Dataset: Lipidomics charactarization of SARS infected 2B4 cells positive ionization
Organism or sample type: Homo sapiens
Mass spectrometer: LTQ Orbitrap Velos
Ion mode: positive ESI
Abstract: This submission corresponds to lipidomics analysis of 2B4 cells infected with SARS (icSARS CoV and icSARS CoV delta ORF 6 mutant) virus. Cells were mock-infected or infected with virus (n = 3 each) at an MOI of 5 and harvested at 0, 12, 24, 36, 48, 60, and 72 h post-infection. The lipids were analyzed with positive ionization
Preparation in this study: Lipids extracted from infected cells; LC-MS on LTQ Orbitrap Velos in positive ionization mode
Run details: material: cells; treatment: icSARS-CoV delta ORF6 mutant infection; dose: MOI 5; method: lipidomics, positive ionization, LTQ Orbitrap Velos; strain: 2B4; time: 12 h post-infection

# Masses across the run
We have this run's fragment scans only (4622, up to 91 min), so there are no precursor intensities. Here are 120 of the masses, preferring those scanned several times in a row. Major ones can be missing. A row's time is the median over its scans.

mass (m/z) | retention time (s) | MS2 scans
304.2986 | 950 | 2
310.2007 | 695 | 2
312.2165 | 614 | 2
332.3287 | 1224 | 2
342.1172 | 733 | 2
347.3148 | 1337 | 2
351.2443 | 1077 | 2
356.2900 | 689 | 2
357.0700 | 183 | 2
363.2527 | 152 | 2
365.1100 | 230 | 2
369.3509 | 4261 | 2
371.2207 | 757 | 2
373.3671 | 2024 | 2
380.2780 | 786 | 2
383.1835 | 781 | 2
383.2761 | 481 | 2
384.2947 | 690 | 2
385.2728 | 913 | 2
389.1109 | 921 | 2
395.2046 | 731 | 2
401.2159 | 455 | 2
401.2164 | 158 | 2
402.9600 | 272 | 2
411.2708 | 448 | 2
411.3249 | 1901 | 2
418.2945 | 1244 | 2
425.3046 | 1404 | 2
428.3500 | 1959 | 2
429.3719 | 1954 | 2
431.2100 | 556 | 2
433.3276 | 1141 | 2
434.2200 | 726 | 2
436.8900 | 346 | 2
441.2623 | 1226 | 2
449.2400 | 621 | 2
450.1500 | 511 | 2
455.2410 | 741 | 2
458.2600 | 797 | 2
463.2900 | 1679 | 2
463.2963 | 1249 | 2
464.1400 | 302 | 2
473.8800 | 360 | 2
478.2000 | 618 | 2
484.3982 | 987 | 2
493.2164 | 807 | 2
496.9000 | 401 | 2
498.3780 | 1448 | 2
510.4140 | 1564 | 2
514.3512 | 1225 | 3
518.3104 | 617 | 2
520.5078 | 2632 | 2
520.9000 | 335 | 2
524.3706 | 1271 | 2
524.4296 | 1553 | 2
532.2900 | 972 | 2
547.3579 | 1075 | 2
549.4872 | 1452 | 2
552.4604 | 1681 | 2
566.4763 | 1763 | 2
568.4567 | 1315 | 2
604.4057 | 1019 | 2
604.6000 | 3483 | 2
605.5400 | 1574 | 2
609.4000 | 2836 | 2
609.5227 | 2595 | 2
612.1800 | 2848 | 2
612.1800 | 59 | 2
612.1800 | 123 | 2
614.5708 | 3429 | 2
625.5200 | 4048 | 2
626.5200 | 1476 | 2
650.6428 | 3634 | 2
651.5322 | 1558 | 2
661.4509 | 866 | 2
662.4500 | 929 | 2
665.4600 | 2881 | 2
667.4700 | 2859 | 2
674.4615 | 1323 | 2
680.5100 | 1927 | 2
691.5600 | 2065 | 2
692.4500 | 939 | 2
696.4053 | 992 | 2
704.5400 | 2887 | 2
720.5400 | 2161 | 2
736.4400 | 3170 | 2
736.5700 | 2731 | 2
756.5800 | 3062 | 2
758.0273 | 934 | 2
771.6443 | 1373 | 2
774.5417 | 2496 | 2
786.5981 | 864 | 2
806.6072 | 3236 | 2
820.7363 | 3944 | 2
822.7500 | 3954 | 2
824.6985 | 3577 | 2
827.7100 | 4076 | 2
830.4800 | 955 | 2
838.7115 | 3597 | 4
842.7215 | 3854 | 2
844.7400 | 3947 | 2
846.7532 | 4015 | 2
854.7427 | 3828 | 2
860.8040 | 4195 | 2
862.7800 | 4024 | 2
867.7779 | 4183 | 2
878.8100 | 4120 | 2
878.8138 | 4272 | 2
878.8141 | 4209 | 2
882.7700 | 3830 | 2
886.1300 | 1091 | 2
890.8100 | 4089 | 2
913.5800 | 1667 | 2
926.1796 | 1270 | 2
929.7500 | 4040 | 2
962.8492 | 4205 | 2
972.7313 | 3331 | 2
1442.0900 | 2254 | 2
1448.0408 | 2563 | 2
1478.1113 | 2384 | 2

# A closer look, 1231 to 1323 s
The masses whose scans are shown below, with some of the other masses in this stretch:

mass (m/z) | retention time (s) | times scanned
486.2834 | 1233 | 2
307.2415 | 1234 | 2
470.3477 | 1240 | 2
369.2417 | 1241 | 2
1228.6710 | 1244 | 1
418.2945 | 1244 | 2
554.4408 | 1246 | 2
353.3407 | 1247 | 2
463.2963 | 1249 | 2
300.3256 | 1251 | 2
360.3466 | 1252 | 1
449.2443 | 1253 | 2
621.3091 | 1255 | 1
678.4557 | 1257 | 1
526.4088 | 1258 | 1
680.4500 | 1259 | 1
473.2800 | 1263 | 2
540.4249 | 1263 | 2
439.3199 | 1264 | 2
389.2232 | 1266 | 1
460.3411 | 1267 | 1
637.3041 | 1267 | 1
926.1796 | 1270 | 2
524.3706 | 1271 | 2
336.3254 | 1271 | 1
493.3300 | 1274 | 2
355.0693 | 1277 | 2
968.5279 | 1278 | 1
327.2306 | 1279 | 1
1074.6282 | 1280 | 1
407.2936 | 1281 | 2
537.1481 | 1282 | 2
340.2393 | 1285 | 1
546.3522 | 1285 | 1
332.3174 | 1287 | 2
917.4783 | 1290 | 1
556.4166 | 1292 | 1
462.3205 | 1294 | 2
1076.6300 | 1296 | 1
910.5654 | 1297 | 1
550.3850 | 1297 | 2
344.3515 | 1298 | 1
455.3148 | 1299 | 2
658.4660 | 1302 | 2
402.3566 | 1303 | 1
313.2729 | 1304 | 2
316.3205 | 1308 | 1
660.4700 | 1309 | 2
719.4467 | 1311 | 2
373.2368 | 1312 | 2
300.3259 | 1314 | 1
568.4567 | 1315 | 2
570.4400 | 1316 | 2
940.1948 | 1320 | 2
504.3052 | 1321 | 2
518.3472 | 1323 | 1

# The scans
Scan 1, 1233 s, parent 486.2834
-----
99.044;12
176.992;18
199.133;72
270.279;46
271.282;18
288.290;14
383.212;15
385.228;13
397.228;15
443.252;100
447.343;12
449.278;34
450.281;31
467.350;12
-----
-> Tentative composition C28H40NO6+. This scan alone may not settle the call.

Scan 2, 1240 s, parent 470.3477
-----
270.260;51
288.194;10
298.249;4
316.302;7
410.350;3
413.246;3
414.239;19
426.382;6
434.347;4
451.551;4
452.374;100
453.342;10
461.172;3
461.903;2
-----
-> Tentative composition C26H48NO6+. This scan alone may not settle the call. Much of the strong signal is not assigned to this ion.

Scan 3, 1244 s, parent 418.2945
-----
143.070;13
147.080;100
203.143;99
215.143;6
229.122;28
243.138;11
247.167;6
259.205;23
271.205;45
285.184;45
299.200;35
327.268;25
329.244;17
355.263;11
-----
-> The ion is C25H40NO4+.
Assigned peaks: 143.070 C7H11O3+ | 147.080 C10H11O+ | 203.143 C14H19O+ | 215.143 C15H19O+ | 229.122 C15H17O2+ | 243.138 C16H19O2+ | 259.205 C18H27O+ | 271.205 C19H27O+ | 285.184 C19H25O2+ | 299.200 C20H27O2+ | 327.268 C23H35O+ | 355.263 C24H35O2+

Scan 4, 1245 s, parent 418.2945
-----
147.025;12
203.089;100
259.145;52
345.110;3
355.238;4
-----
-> Tentative composition C25H40NO4+. This scan alone may not settle the call. Much of the strong signal is not assigned to this ion.

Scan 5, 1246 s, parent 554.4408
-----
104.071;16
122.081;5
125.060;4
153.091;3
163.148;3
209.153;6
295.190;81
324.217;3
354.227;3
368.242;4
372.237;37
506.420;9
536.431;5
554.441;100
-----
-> The ion is C32H60NO6+.
Assigned peaks: 104.071 C4H10NO2+ | 122.081 C4H12NO3+ | 125.060 C7H9O2+ | 153.091 C9H13O2+ | 209.153 C13H21O2+ | 295.190 C17H27O4+ | 324.217 C18H30NO4+ | 368.242 C20H34NO5+ | 372.237 C19H34NO6+ | 506.420 C31H56NO4+ | 536.431 C32H58NO5+ | 554.441 C32H60NO6+ precursor

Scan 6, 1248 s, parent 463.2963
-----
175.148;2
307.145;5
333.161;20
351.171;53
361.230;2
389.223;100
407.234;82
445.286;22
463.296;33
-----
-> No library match. Candidate ion formulas, none certain: C27H44O4P+, score 0.56; C29H39N2O3+, score 0.23. If C27H44O4P+: peaks explained: 445.286 C27H42O3P+, 407.234 C23H36O4P+, 389.223 C23H34O3P+, 351.171 C19H28O4P+, 333.161 C19H26O3P+, 307.145 C17H24O3P+. Losses from the precursor: H2O to 445.286, C4H8 to 407.234.

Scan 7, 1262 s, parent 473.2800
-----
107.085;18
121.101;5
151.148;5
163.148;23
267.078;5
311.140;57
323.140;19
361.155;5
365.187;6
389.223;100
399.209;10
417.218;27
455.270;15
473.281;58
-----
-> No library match. Candidate ion formulas, none certain: C28H42O4P+, score 0.52. If right, neutral C28H41O4P, [M+H]+. If C28H42O4P+: assigned ions: 455.270 C28H40O3P+, 417.218 C24H34O4P+, 399.209 C24H32O3P+, 389.223 C23H34O3P+, 365.187 C20H30O4P+, 361.155 C20H26O4P+, 323.140 C17H24O4P+, 311.140 C16H24O4P+, 267.078 C13H16O4P+, 163.148 C12H19+, 151.148 C11H19+, 121.101 C9H13+, 107.085 C8H11+. Losses from the precursor: H2O to 455.270, C4H8 to 417.218.

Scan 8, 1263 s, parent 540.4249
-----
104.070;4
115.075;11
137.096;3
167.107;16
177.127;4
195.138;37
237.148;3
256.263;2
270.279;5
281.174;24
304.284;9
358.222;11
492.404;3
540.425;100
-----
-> Tentative composition C31H58NO6+.
Assigned peaks: 104.070 C4H10NO2+ | 115.075 C6H11O2+ | 137.096 C9H13O+ | 167.107 C10H15O2+ | 177.127 C12H17O+ | 195.138 C12H19O2+ | 237.148 C14H21O3+ | 256.263 C16H34NO+ | 270.279 C17H36NO+ | 281.174 C16H25O4+ | 304.284 C17H38NO3+ | 358.222 C18H32NO6+ | 492.404 C30H54NO4+ | 540.425 C31H58NO6+ precursor

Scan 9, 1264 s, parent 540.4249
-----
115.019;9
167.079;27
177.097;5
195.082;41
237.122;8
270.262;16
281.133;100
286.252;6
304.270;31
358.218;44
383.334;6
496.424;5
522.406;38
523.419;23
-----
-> Tentative composition C31H58NO6+.

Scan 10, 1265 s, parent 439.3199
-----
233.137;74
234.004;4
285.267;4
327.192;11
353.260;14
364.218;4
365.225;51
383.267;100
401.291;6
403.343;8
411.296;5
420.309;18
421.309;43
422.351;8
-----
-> Tentative composition C29H43O3+. Much of the strong signal is not assigned to this ion.

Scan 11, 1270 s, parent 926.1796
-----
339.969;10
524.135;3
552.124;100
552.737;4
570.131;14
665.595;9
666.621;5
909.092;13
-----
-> Tentative composition C28H47N7O20P3S+.

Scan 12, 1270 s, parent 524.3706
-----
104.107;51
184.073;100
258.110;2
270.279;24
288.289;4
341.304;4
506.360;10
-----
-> Lipid: LPC 18:0 (C26H54NO7P, [M+H]+).
Assigned peaks: 104.107 C5H14NO+ | 184.073 C5H15NO4P+ | 270.279 C17H36NO+ | 506.360 C26H53NO6P+

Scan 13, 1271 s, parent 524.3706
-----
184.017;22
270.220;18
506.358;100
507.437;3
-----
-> The ion is C26H55NO7P+. This scan alone may not settle the call.
Assigned peaks: 270.220 C19H28N+ | 506.358 C26H53NO6P+

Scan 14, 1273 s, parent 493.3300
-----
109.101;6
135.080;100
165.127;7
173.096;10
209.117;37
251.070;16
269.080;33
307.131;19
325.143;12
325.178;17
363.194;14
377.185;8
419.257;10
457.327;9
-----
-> Tentative composition C32H45O4+.
Assigned peaks: 109.101 C8H13+ | 135.080 C9H11O+ | 165.127 C11H17O+ | 173.096 C12H13O+ | 209.117 C12H17O3+ | 251.070 C16H11O3+ | 269.080 C16H13O4+ | 325.143 C20H21O4+ | 325.178 C21H25O3+ | 363.194 C24H27O3+ | 419.257 C28H35O3+

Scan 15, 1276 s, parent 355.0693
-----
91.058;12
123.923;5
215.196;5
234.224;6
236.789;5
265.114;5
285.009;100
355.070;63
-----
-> Likely siloxane background ion. This scan alone may not settle the call.

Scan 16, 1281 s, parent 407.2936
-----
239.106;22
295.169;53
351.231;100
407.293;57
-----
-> Tentative composition C28H39O2+.
Structure candidates for C28H38O2 [M+H]+, most likely first: CC(C)(C)c1cc2c(c(-c3c(O)c(C(C)(C)C)cc4c3CCCC4)c1O)CCCC2: 0.26 | CC(C)=CC1=CC(=C2C=C(C(C)(C)C)C(=O)C(C(C)(C)C)=C2)C=C(C(C)(C)C)C1=O: 0.05 | CC(C)C1=CC(=C=C2C=C(C(C)(C)C)C(=O)C(C(C)(C)C)=C2)C=C(C(C)(C)C)C1=O (in silico): 0.03 | not listed: 0.66
Assigned peaks: 239.106 C16H15O2+ | 295.169 C20H23O2+ | 351.231 C24H31O2+ | 407.293 C28H39O2+ precursor

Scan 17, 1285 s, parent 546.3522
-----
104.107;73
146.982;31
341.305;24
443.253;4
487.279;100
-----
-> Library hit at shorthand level: LPC 18:0 | C26H54NO7P | [M+Na]+. Branching and the place of the chain on the backbone are not determined.
Assigned peaks: 104.107 C5H14NO+ | 146.982 C2H5NaO4P+ | 341.305 C21H41O3+ | 443.253 C21H41NaO6P+ | 487.279 C23H45NaO7P+

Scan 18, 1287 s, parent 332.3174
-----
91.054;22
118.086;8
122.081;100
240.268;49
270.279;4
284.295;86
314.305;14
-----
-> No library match. No confident formula. Low-mass fragments fit 122.081 C4H12NO3+, 118.086 C5H12NO2+, 91.054 C7H7+.

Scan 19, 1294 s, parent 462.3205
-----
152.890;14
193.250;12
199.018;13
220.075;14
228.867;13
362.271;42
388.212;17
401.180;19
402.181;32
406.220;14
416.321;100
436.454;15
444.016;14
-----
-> Tentative composition C27H44NO5+.

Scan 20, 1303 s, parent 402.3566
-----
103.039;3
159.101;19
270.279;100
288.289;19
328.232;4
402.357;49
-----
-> Tentative composition C23H48NO4+.
Assigned peaks: 159.101 C8H15O3+ | 270.279 C17H36NO+ | 288.289 C17H38NO2+ | 402.357 C23H48NO4+ precursor

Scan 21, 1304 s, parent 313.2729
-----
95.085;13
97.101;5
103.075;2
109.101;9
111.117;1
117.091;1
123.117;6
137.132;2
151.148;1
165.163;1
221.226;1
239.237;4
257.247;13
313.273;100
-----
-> The ion is C19H37O3+.
Assigned peaks: 95.085 C7H11+ | 97.101 C7H13+ | 103.075 C5H11O2+ | 109.101 C8H13+ | 111.117 C8H15+ | 117.091 C6H13O2+ | 123.117 C9H15+ | 137.132 C10H17+ | 151.148 C11H19+ | 165.163 C12H21+ | 221.226 C16H29+ | 239.237 C16H31O+ | 257.247 C16H33O2+ | 313.273 C19H37O3+ precursor

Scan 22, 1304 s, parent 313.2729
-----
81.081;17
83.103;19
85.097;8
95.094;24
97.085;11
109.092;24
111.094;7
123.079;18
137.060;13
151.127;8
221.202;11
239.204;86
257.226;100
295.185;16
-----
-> Tentative composition C19H37O3+. Much of the strong signal is not assigned to this ion.

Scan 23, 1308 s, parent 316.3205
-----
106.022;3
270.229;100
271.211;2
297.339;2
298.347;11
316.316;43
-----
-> The ion is C19H42NO2+. Much of the strong signal is not assigned to this ion.

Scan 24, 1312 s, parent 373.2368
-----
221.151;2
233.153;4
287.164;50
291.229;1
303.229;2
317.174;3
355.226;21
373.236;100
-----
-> The ion is C23H33O4+.
Assigned peaks: 233.153 C15H21O2+ | 287.164 C18H23O3+ | 317.174 C19H25O4+ | 355.226 C23H31O3+ | 373.236 C23H33O4+ precursor

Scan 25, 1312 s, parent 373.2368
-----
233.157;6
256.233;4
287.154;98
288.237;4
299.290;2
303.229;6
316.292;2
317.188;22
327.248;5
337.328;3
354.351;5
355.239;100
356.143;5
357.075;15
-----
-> The ion is C23H33O4+. This scan alone may not settle the call. Much of the strong signal is not assigned to this ion.

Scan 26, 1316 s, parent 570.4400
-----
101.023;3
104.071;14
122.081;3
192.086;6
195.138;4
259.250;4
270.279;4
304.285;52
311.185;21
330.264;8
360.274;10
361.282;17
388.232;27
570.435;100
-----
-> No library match. No confident formula. Low-mass fragments fit 122.081 C4H12NO3+, 104.071 C4H10NO2+, 101.023 C4H5O3+.

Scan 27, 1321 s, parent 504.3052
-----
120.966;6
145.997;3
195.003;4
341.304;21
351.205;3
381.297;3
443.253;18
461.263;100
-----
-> C23H48NO7P, seen as [M+Na]+: LPE 18:0.
Assigned peaks: 145.997 C2H6NNaO3P+ | 195.003 C3H9NaO6P+ | 341.304 C21H41O3+ | 381.297 C21H42NaO4+ | 443.253 C21H41NaO6P+ | 461.263 C21H43NaO7P+

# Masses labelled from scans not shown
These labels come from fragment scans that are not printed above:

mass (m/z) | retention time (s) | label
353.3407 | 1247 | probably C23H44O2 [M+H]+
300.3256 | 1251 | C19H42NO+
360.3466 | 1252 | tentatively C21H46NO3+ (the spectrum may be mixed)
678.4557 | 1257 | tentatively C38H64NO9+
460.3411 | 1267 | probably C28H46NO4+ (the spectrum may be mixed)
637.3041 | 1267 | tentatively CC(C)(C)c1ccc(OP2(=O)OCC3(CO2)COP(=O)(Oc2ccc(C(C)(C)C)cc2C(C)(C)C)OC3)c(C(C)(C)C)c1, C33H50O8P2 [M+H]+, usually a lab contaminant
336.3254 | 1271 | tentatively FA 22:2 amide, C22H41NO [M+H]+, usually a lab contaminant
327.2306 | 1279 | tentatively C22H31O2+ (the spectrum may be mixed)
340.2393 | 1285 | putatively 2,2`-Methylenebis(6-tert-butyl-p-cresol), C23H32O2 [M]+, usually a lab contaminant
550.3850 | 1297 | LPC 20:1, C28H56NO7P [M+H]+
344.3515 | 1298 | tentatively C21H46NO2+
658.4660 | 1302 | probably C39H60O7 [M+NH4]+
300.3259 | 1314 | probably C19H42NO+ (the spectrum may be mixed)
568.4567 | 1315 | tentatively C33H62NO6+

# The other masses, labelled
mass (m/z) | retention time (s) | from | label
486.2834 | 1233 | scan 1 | tentatively C28H40NO6+
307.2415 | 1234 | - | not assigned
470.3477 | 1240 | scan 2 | tentatively C26H48NO6+ (the spectrum may be mixed)
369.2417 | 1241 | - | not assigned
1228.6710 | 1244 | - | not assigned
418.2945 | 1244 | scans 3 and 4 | C25H40NO4+
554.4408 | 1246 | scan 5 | C32H60NO6+
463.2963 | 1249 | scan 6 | not assigned
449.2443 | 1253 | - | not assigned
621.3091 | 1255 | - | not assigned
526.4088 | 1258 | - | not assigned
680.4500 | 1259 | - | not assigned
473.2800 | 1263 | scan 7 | not assigned
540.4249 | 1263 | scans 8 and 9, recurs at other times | tentatively C31H58NO6+ (perhaps background, or a peak's tail)
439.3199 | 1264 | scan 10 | tentatively C29H43O3+ (the spectrum may be mixed)
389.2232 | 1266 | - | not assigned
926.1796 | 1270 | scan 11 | tentatively C28H47N7O20P3S+
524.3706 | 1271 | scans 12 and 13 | LPC 18:0, C26H54NO7P [M+H]+
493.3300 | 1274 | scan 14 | tentatively C32H45O4+
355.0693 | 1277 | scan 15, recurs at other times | probably a siloxane background ion (perhaps background, or a peak's tail)
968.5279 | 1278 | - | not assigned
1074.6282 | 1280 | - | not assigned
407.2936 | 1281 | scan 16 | tentatively C28H39O2+
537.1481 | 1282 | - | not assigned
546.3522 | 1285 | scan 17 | putatively LPC 18:0, C26H54NO7P [M+Na]+
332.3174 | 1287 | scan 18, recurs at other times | not assigned (perhaps background, or a peak's tail)
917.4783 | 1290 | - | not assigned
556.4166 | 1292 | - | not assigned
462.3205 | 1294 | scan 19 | tentatively C27H44NO5+
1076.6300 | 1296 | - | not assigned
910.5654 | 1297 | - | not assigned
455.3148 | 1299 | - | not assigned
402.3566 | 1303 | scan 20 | tentatively C23H48NO4+
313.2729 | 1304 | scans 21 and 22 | C19H37O3+
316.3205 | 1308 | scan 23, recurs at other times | probably C19H42NO2+ (the spectrum may be mixed) (perhaps background, or a peak's tail)
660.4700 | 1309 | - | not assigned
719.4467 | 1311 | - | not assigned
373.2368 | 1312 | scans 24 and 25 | C23H33O4+
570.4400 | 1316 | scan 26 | not assigned
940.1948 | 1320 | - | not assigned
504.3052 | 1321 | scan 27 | putatively LPE 18:0, C23H48NO7P [M+Na]+
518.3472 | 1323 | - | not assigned